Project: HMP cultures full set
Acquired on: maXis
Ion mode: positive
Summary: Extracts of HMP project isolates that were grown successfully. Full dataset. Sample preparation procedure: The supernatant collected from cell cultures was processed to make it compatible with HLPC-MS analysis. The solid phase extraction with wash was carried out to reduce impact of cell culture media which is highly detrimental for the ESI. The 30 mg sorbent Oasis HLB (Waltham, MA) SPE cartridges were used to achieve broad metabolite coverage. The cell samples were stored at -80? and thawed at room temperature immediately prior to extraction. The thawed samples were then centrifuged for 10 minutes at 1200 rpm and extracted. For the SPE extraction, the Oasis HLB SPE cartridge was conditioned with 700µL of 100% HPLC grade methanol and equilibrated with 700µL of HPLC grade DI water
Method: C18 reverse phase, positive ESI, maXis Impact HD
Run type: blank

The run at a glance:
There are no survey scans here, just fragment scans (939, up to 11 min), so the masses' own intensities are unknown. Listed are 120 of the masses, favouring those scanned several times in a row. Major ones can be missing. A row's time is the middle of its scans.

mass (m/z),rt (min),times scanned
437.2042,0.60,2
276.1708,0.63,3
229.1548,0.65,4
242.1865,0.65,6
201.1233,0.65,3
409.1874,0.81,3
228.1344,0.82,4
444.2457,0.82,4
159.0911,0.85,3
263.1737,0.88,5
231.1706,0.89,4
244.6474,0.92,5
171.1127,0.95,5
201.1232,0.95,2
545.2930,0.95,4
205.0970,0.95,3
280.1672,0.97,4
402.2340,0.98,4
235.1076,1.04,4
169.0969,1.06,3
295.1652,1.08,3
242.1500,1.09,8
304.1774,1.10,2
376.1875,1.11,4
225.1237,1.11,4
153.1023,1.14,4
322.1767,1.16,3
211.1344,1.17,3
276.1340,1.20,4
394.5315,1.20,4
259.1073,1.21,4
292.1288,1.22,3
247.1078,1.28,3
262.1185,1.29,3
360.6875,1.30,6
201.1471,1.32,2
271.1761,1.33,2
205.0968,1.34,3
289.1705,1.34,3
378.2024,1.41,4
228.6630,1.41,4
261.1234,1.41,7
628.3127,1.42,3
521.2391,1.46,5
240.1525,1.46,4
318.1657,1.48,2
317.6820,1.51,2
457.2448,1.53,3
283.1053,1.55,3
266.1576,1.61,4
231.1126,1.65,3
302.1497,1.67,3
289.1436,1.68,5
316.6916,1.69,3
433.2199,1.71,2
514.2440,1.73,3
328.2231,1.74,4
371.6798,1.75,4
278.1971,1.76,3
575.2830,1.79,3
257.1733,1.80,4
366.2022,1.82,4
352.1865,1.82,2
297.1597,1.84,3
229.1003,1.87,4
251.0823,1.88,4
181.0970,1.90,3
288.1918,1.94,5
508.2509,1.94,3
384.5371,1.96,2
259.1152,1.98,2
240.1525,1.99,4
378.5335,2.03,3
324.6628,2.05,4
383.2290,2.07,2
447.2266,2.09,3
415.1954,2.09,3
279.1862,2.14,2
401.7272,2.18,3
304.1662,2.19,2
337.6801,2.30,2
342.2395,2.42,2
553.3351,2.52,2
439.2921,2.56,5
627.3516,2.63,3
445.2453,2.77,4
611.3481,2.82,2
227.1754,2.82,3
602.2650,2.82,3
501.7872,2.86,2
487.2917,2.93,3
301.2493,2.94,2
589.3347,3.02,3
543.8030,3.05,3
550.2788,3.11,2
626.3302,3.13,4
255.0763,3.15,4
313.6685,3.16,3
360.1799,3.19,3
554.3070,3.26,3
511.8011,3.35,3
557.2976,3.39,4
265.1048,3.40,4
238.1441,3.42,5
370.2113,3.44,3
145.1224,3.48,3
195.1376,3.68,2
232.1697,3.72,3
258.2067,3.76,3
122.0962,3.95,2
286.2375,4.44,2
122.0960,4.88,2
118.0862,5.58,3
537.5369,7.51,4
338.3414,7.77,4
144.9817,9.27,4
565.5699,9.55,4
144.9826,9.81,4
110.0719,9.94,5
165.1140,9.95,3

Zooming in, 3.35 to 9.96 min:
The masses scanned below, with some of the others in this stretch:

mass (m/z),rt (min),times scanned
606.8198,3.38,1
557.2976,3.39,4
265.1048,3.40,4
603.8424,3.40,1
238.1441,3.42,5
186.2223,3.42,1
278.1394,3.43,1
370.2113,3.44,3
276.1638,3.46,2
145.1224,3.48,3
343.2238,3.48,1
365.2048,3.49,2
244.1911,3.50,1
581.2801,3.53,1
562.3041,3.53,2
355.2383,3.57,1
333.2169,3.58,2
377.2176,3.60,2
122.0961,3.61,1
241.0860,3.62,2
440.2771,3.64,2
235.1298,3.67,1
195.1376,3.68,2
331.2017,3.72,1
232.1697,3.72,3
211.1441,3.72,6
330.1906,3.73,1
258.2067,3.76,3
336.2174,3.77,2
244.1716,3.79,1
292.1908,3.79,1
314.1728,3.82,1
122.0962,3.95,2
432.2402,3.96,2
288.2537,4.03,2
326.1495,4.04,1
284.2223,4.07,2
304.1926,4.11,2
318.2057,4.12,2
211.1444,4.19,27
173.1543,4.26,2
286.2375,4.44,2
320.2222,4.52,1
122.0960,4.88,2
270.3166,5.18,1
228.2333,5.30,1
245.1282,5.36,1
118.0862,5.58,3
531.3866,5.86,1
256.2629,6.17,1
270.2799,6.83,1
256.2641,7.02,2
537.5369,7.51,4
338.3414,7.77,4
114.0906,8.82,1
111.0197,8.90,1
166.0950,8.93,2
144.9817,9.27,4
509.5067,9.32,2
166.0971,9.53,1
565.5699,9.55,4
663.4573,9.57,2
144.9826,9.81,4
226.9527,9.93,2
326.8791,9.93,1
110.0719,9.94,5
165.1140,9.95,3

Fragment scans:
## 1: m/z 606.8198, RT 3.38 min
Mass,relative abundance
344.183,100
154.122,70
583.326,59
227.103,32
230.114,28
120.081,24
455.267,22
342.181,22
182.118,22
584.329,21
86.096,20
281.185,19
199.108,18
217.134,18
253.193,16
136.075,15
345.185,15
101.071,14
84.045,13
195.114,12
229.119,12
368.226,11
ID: Fragments with one fitting formula: 101.071 C4H9N2O+, 86.096 C5H12N+, 84.045 C4H6NO+. No confident formula. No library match.

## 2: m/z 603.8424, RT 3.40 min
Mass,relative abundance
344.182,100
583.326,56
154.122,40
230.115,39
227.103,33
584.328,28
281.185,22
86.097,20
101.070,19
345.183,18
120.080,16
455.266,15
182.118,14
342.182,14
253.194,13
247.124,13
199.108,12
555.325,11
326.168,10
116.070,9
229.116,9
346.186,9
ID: Fragments with one fitting formula: 116.070 C5H10NO2+, 101.070 C4H9N2O+, 86.097 C5H12N+. No confident formula. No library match.

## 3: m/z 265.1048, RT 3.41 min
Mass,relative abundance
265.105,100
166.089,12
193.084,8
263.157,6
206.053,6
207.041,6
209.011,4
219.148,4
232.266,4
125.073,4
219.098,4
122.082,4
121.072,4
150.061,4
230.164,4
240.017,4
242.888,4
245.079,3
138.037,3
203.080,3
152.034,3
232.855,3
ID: Neutral losses: CH2O2 to 219.098. Fragments with one fitting formula: 122.082 C4H12NO3+. No confident formula. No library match.

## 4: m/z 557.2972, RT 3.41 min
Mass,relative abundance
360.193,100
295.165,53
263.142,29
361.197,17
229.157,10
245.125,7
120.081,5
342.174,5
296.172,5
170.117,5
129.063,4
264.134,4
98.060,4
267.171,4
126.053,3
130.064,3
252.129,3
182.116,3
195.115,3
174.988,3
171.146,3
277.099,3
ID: C29H41N4O7+; most likely C29H40N4O7 as [M+H]+. No structure assigned.
Peak assignments: 170.117 C9H16NO2+; 263.142 C19H19O+; 295.165 C15H23N2O4+

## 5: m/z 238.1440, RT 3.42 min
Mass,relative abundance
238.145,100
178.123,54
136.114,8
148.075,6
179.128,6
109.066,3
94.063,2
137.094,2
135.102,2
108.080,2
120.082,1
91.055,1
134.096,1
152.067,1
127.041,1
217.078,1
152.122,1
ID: C13H20NO3+; most likely C13H19NO3 as [M+H]+. No structure assigned. This scan alone may not settle the call.
Peak assignments: 148.075 C9H10NO+; 178.123 C11H16NO+; 238.145 precursor

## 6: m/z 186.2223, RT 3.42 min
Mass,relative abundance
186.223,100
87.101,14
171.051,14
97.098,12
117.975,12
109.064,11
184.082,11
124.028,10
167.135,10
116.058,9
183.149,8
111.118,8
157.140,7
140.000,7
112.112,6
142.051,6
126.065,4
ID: The ion is C12H28N+. This scan alone may not settle the call.

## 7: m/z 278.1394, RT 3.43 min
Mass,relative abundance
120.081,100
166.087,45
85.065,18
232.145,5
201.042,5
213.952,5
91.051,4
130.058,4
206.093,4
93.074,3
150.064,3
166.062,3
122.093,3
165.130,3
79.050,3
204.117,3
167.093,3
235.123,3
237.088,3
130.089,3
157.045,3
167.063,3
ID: C15H20NO4+; most likely C15H19NO4 as [M+H]+. No structure assigned. This scan alone may not settle the call.
Peak assignments: 85.065 C5H9O+

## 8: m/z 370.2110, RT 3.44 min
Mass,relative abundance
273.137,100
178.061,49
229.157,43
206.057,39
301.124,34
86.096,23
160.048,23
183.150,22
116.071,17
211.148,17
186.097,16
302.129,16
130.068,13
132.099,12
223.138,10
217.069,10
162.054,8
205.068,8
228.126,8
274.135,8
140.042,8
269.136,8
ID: Fragments with one fitting formula: 116.071 C5H10NO2+, 86.096 C5H12N+. No confident formula. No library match.

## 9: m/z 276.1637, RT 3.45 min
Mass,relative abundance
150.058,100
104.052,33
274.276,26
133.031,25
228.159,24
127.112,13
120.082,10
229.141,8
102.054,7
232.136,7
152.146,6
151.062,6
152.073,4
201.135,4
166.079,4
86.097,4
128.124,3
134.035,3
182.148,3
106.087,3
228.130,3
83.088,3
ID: [M+H]+ of C13H25NO3S, probably Met-C8:0, CCCCCCCC(=O)NC(CCSC)C(=O)O. Class: Carboxylic acids and derivatives.
Peak assignments: 102.054 C4H8NO2+; 104.052 C4H10NS+; 127.112 C8H15O+ (piece *C(=O)CCCCCCC); 133.031 C5H9O2S+ (piece *C(CCSC)C(=O)O); 150.058 C5H12NO2S+ (piece *NC(CCSC)C(=O)O); 228.159 C12H22NO3+; 232.136 C11H22NO2S+
Candidates for C13H25NO3S [M+H]+, with the chance of each: Met-C8:0, CCCCCCCC(=O)NC(CCSC)C(=O)O: 76%; something else: 24%

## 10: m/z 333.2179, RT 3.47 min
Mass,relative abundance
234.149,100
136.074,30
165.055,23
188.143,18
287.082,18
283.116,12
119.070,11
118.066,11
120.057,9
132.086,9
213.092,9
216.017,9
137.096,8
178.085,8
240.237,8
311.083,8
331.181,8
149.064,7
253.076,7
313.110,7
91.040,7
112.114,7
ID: Tentative composition C19H29N2O3+.
Peak assignments: 118.066 C8H8N+; 119.070 C5H11O3+; 136.074 C8H10NO+; 137.096 C9H13O+; 178.085 C10H12NO2+; 188.143 C13H18N+; 234.149 C14H20NO2+

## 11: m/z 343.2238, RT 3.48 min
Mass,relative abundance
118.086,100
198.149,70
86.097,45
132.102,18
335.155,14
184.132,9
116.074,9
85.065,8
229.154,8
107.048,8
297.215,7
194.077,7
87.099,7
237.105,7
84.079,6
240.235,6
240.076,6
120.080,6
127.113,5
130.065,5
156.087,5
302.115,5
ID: C17H31N2O5+; most likely C17H30N2O5 as [M+H]+. No structure assigned. Class: Carboxylic acids and derivatives.
Peak assignments: 84.079 C5H10N+; 85.065 C5H9O+; 86.097 C5H12N+; 118.086 C5H12NO2+; 130.065 C9H8N+; 132.102 C6H14NO2+; 184.132 C10H18NO2+; 198.149 C11H20NO2+; 229.154 C11H21N2O3+; 297.215 C16H29N2O3+

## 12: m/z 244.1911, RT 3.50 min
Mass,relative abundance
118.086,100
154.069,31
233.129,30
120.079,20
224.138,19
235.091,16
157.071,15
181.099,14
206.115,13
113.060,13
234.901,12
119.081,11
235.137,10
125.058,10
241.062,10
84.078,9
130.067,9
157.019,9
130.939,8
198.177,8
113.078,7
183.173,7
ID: C13H26NO3+; most likely C13H25NO3 as [M+H]+. No structure assigned. Much of the strong signal is not assigned to this ion.

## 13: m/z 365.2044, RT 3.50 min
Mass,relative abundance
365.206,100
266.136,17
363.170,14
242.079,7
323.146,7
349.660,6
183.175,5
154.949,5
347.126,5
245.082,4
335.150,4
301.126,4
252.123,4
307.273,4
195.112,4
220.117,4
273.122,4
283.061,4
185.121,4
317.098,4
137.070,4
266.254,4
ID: Appears at about the same time as scan 11, and the two masses fit one molecule, C17H30N2O5, as [M+H]+ there and [M+Na]+ here. That would make the ion C17H30N2NaO5+.

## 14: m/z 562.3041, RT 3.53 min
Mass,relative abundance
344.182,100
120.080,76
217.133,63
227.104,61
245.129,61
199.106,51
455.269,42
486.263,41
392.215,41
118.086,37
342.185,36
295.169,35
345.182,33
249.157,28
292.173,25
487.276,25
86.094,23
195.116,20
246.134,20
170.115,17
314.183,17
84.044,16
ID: Fragments with one fitting formula: 118.086 C5H12NO2+, 84.044 C4H6NO+. No confident formula. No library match.

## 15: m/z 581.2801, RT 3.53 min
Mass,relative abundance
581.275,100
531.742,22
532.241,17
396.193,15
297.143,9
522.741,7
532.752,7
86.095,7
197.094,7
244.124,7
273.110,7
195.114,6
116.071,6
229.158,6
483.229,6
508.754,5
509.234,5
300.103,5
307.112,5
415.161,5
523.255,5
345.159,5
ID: Fragments with one fitting formula: 116.071 C5H10NO2+, 86.095 C5H12N+. No confident formula. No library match.

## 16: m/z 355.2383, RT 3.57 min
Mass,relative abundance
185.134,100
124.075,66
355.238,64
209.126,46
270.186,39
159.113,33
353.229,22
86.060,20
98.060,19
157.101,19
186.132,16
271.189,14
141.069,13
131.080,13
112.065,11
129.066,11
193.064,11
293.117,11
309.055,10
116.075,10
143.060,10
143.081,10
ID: C22H31N2O2+; most likely C22H30N2O2 as [M+H]+. No structure assigned. This scan alone may not settle the call.
Peak assignments: 86.060 C4H8NO+; 98.060 C5H8NO+; 124.075 C7H10NO+; 129.066 C5H9N2O2+; 131.080 C5H11N2O2+; 141.069 C11H9+; 143.060 C9H7N2+; 143.081 C6H11N2O2+; 157.101 C12H13+; 159.113 C7H15N2O2+; 193.064 C14H9O+; 209.126 C11H17N2O2+; 270.186 C18H24NO+; 355.238 precursor

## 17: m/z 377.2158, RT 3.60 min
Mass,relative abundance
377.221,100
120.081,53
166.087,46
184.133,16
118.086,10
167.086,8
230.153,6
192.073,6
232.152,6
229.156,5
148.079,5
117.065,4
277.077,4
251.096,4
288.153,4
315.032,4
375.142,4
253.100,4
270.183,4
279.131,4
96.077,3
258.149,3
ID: Elutes with scan 16, and the two masses fit one molecule, C22H30N2O2, as [M+H]+ there and [M+Na]+ here. Without that clue: Fragments with one fitting formula: 167.086 C13H11+, 166.087 C9H12NO2+, 118.086 C5H12NO2+, 117.065 C4H9N2O2+. No confident formula. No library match.

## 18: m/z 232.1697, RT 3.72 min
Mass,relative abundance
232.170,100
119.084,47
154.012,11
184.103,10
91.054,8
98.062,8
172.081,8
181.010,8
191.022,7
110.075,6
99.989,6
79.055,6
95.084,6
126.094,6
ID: Tentative composition C15H22NO+.

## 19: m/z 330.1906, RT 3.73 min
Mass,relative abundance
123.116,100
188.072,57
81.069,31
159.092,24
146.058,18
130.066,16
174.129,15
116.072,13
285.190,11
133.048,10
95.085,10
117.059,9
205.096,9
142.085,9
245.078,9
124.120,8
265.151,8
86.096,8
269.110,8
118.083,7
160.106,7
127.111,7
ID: C16H28NO6+; most likely C16H27NO6 as [M+H]+. No structure assigned. This scan alone may not settle the call.
Peak assignments: 81.069 C6H9+; 86.096 C5H12N+; 95.085 C7H11+; 123.116 C9H15+; 127.111 C8H15O+; 130.066 C9H8N+

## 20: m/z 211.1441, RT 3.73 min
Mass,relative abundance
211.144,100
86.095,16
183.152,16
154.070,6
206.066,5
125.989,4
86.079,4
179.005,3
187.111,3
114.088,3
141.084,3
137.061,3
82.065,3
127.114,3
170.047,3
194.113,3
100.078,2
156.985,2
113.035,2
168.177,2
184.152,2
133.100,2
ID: C11H19N2O2+; most likely C11H18N2O2 as [M+H]+. No structure assigned.

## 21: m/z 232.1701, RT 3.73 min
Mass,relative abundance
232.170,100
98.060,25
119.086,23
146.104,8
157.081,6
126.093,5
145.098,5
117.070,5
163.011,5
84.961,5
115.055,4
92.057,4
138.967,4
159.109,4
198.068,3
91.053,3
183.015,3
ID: C15H22NO+; most likely C15H21NO as [M+H]+. No structure assigned.
Peak assignments: 91.053 C7H7+; 98.060 C5H8NO+; 115.055 C9H7+; 117.070 C9H9+; 119.086 C9H11+; 232.170 precursor

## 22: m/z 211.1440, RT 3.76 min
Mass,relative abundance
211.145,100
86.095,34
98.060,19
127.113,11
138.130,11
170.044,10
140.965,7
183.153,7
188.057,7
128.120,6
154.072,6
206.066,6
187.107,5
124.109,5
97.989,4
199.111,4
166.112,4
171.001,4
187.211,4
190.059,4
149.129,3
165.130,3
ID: C11H19N2O2+; most likely C11H18N2O2 as [M+H]+. No structure assigned.

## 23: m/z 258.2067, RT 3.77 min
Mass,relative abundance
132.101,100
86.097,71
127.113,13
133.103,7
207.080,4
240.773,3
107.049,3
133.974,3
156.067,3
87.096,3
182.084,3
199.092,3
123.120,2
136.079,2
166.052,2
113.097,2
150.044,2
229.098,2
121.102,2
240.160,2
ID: C14H28NO3+; most likely C14H27NO3 as [M+H]+. No structure assigned. Class: Carboxylic acids and derivatives. This scan alone may not settle the call.
Peak assignments: 86.097 C5H12N+; 132.101 C6H14NO2+
Candidates for C14H27NO3 [M+H]+, with the chance of each: Leu-C8:0, CCCCCCCC(=O)NC(CC(C)C)C(=O)O: 34%; 3-methyl-2-(octanoylamino)pentanoic acid, CCCCCCCC(=O)NC(C(=O)O)C(C)CC (in silico): 4%; something else: 62%

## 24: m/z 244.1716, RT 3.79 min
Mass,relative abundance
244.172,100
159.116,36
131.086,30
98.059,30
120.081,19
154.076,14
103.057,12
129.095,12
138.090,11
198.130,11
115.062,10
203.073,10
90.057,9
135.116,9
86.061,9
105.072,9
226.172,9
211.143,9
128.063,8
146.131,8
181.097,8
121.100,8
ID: Neutral losses: C2H6O to 198.130. Fragments with one fitting formula: 131.086 C10H11+. No confident formula. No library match.

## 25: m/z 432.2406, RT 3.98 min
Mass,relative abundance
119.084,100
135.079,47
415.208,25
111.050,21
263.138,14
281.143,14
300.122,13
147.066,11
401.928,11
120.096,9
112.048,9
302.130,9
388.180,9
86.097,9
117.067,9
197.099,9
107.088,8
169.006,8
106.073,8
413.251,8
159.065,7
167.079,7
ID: Tentative composition C25H30N5O2+.
Peak assignments: 86.097 C5H12N+; 119.084 C9H11+; 147.066 C7H7N4+; 263.138 C12H17N5O2+•; 300.122 C18H14N5+

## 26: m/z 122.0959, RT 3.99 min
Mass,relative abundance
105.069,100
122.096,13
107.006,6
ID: The ion is C8H12N+. This scan alone may not settle the call.
Peak assignments: 105.069 C8H9+; 122.096 precursor

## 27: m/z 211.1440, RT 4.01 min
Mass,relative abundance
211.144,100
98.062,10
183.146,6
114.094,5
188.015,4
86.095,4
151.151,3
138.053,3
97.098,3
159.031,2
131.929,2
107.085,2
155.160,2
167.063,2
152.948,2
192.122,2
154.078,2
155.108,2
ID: The ion is C11H19N2O2+.

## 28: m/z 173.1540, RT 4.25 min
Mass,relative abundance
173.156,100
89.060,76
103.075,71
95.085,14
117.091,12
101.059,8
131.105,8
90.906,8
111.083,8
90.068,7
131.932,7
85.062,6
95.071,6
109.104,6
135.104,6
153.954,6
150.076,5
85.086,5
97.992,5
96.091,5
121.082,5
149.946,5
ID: Neutral losses: C4H8 to 117.091. Formula candidates: C10H21O2+ 0.66. If right, neutral C10H20O2, [M+H]+. Under C10H21O2+: assigned product ions: 117.091 C6H13O2+, 103.075 C5H11O2+, 101.059 C5H9O2+, 95.085 C7H11+. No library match.

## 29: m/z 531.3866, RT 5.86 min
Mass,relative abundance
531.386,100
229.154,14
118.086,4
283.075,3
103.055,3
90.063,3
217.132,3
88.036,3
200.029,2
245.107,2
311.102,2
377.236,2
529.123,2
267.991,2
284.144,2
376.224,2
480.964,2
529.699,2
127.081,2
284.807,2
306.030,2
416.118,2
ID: Fragments with one fitting formula: 118.086 C5H12NO2+, 103.055 C8H7+. No confident formula. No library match.

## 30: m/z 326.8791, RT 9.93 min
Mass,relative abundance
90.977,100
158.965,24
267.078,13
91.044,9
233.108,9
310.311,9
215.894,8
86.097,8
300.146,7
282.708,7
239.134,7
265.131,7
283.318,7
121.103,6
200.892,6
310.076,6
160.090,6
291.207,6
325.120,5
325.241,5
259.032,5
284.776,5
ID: Likely salt cluster ion: C2H4O4Cl2F3Na3K+. This scan alone may not settle the call.

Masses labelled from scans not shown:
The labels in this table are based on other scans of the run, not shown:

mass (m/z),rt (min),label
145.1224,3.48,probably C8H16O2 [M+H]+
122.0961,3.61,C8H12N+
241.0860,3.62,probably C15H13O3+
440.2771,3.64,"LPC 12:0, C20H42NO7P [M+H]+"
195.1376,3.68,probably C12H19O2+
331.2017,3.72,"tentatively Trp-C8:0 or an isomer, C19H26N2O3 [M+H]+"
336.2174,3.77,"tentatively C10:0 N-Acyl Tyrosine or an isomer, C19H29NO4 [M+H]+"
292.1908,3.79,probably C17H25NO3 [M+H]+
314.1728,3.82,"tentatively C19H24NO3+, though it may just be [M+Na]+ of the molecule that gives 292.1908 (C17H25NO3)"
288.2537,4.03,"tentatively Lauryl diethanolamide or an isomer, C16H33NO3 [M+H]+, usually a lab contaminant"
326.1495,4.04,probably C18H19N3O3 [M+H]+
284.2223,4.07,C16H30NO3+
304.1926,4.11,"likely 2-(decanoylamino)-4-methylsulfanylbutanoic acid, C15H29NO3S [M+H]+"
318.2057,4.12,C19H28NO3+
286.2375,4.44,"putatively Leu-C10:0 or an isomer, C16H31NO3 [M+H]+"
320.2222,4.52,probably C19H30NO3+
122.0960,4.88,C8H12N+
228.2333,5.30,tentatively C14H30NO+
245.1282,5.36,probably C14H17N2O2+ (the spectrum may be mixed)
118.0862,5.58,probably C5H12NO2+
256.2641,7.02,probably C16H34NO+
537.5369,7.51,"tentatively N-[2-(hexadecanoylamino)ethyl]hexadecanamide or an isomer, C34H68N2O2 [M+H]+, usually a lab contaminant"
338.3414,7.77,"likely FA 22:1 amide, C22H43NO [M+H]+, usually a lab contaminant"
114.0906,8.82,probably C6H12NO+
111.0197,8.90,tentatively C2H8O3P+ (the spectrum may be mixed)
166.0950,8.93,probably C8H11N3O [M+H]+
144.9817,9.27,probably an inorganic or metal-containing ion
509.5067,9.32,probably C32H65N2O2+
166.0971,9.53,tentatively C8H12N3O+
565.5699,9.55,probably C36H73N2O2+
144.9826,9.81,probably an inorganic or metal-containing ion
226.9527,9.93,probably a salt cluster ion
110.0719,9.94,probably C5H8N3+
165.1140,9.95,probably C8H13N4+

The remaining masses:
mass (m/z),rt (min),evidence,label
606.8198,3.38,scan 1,unknown
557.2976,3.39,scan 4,probably C29H40N4O7 [M+H]+
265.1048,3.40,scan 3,unknown
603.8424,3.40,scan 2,unknown
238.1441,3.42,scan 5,probably C13H19NO3 [M+H]+
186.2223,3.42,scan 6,probably C12H28N+
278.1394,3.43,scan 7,probably C15H19NO4 [M+H]+
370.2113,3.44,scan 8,unknown
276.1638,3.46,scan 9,"likely Met-C8:0, C13H25NO3S [M+H]+"
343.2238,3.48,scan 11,probably C17H30N2O5 [M+H]+
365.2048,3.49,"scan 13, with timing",probably [M+Na]+ of the molecule that gives 343.2238 (C17H30N2O5)
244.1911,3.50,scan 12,probably C13H25NO3 [M+H]+ (the spectrum may be mixed)
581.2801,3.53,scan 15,unknown
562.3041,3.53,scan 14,unknown
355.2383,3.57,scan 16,probably C22H30N2O2 [M+H]+
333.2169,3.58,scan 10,tentatively C19H29N2O3+
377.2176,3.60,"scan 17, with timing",probably [M+Na]+ of the molecule that gives 355.2383 (C22H30N2O2)
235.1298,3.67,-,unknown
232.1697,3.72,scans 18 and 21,probably C15H21NO [M+H]+
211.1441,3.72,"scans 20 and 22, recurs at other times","probably C11H18N2O2 [M+H]+ (perhaps background, or a peak's tail)"
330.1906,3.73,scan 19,probably C16H27NO6 [M+H]+
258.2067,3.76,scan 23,probably C14H27NO3 [M+H]+
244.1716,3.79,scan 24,unknown
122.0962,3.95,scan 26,probably C8H12N+
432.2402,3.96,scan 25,tentatively C25H30N5O2+
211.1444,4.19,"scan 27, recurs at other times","probably C11H19N2O2+ (perhaps background, or a peak's tail)"
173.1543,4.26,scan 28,unknown
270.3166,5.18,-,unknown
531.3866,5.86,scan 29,unknown
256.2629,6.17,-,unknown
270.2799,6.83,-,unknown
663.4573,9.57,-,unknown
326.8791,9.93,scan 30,probably a salt cluster ion

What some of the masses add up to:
- At 3.48 min, 2 masses probably come from one molecule, C17H30N2O5: 343.2238 [M+H]+ and 365.2048 [M+Na]+.
- At 3.57 min, 2 masses probably come from one molecule, C22H30N2O2: 355.2383 [M+H]+ and 377.2176 [M+Na]+.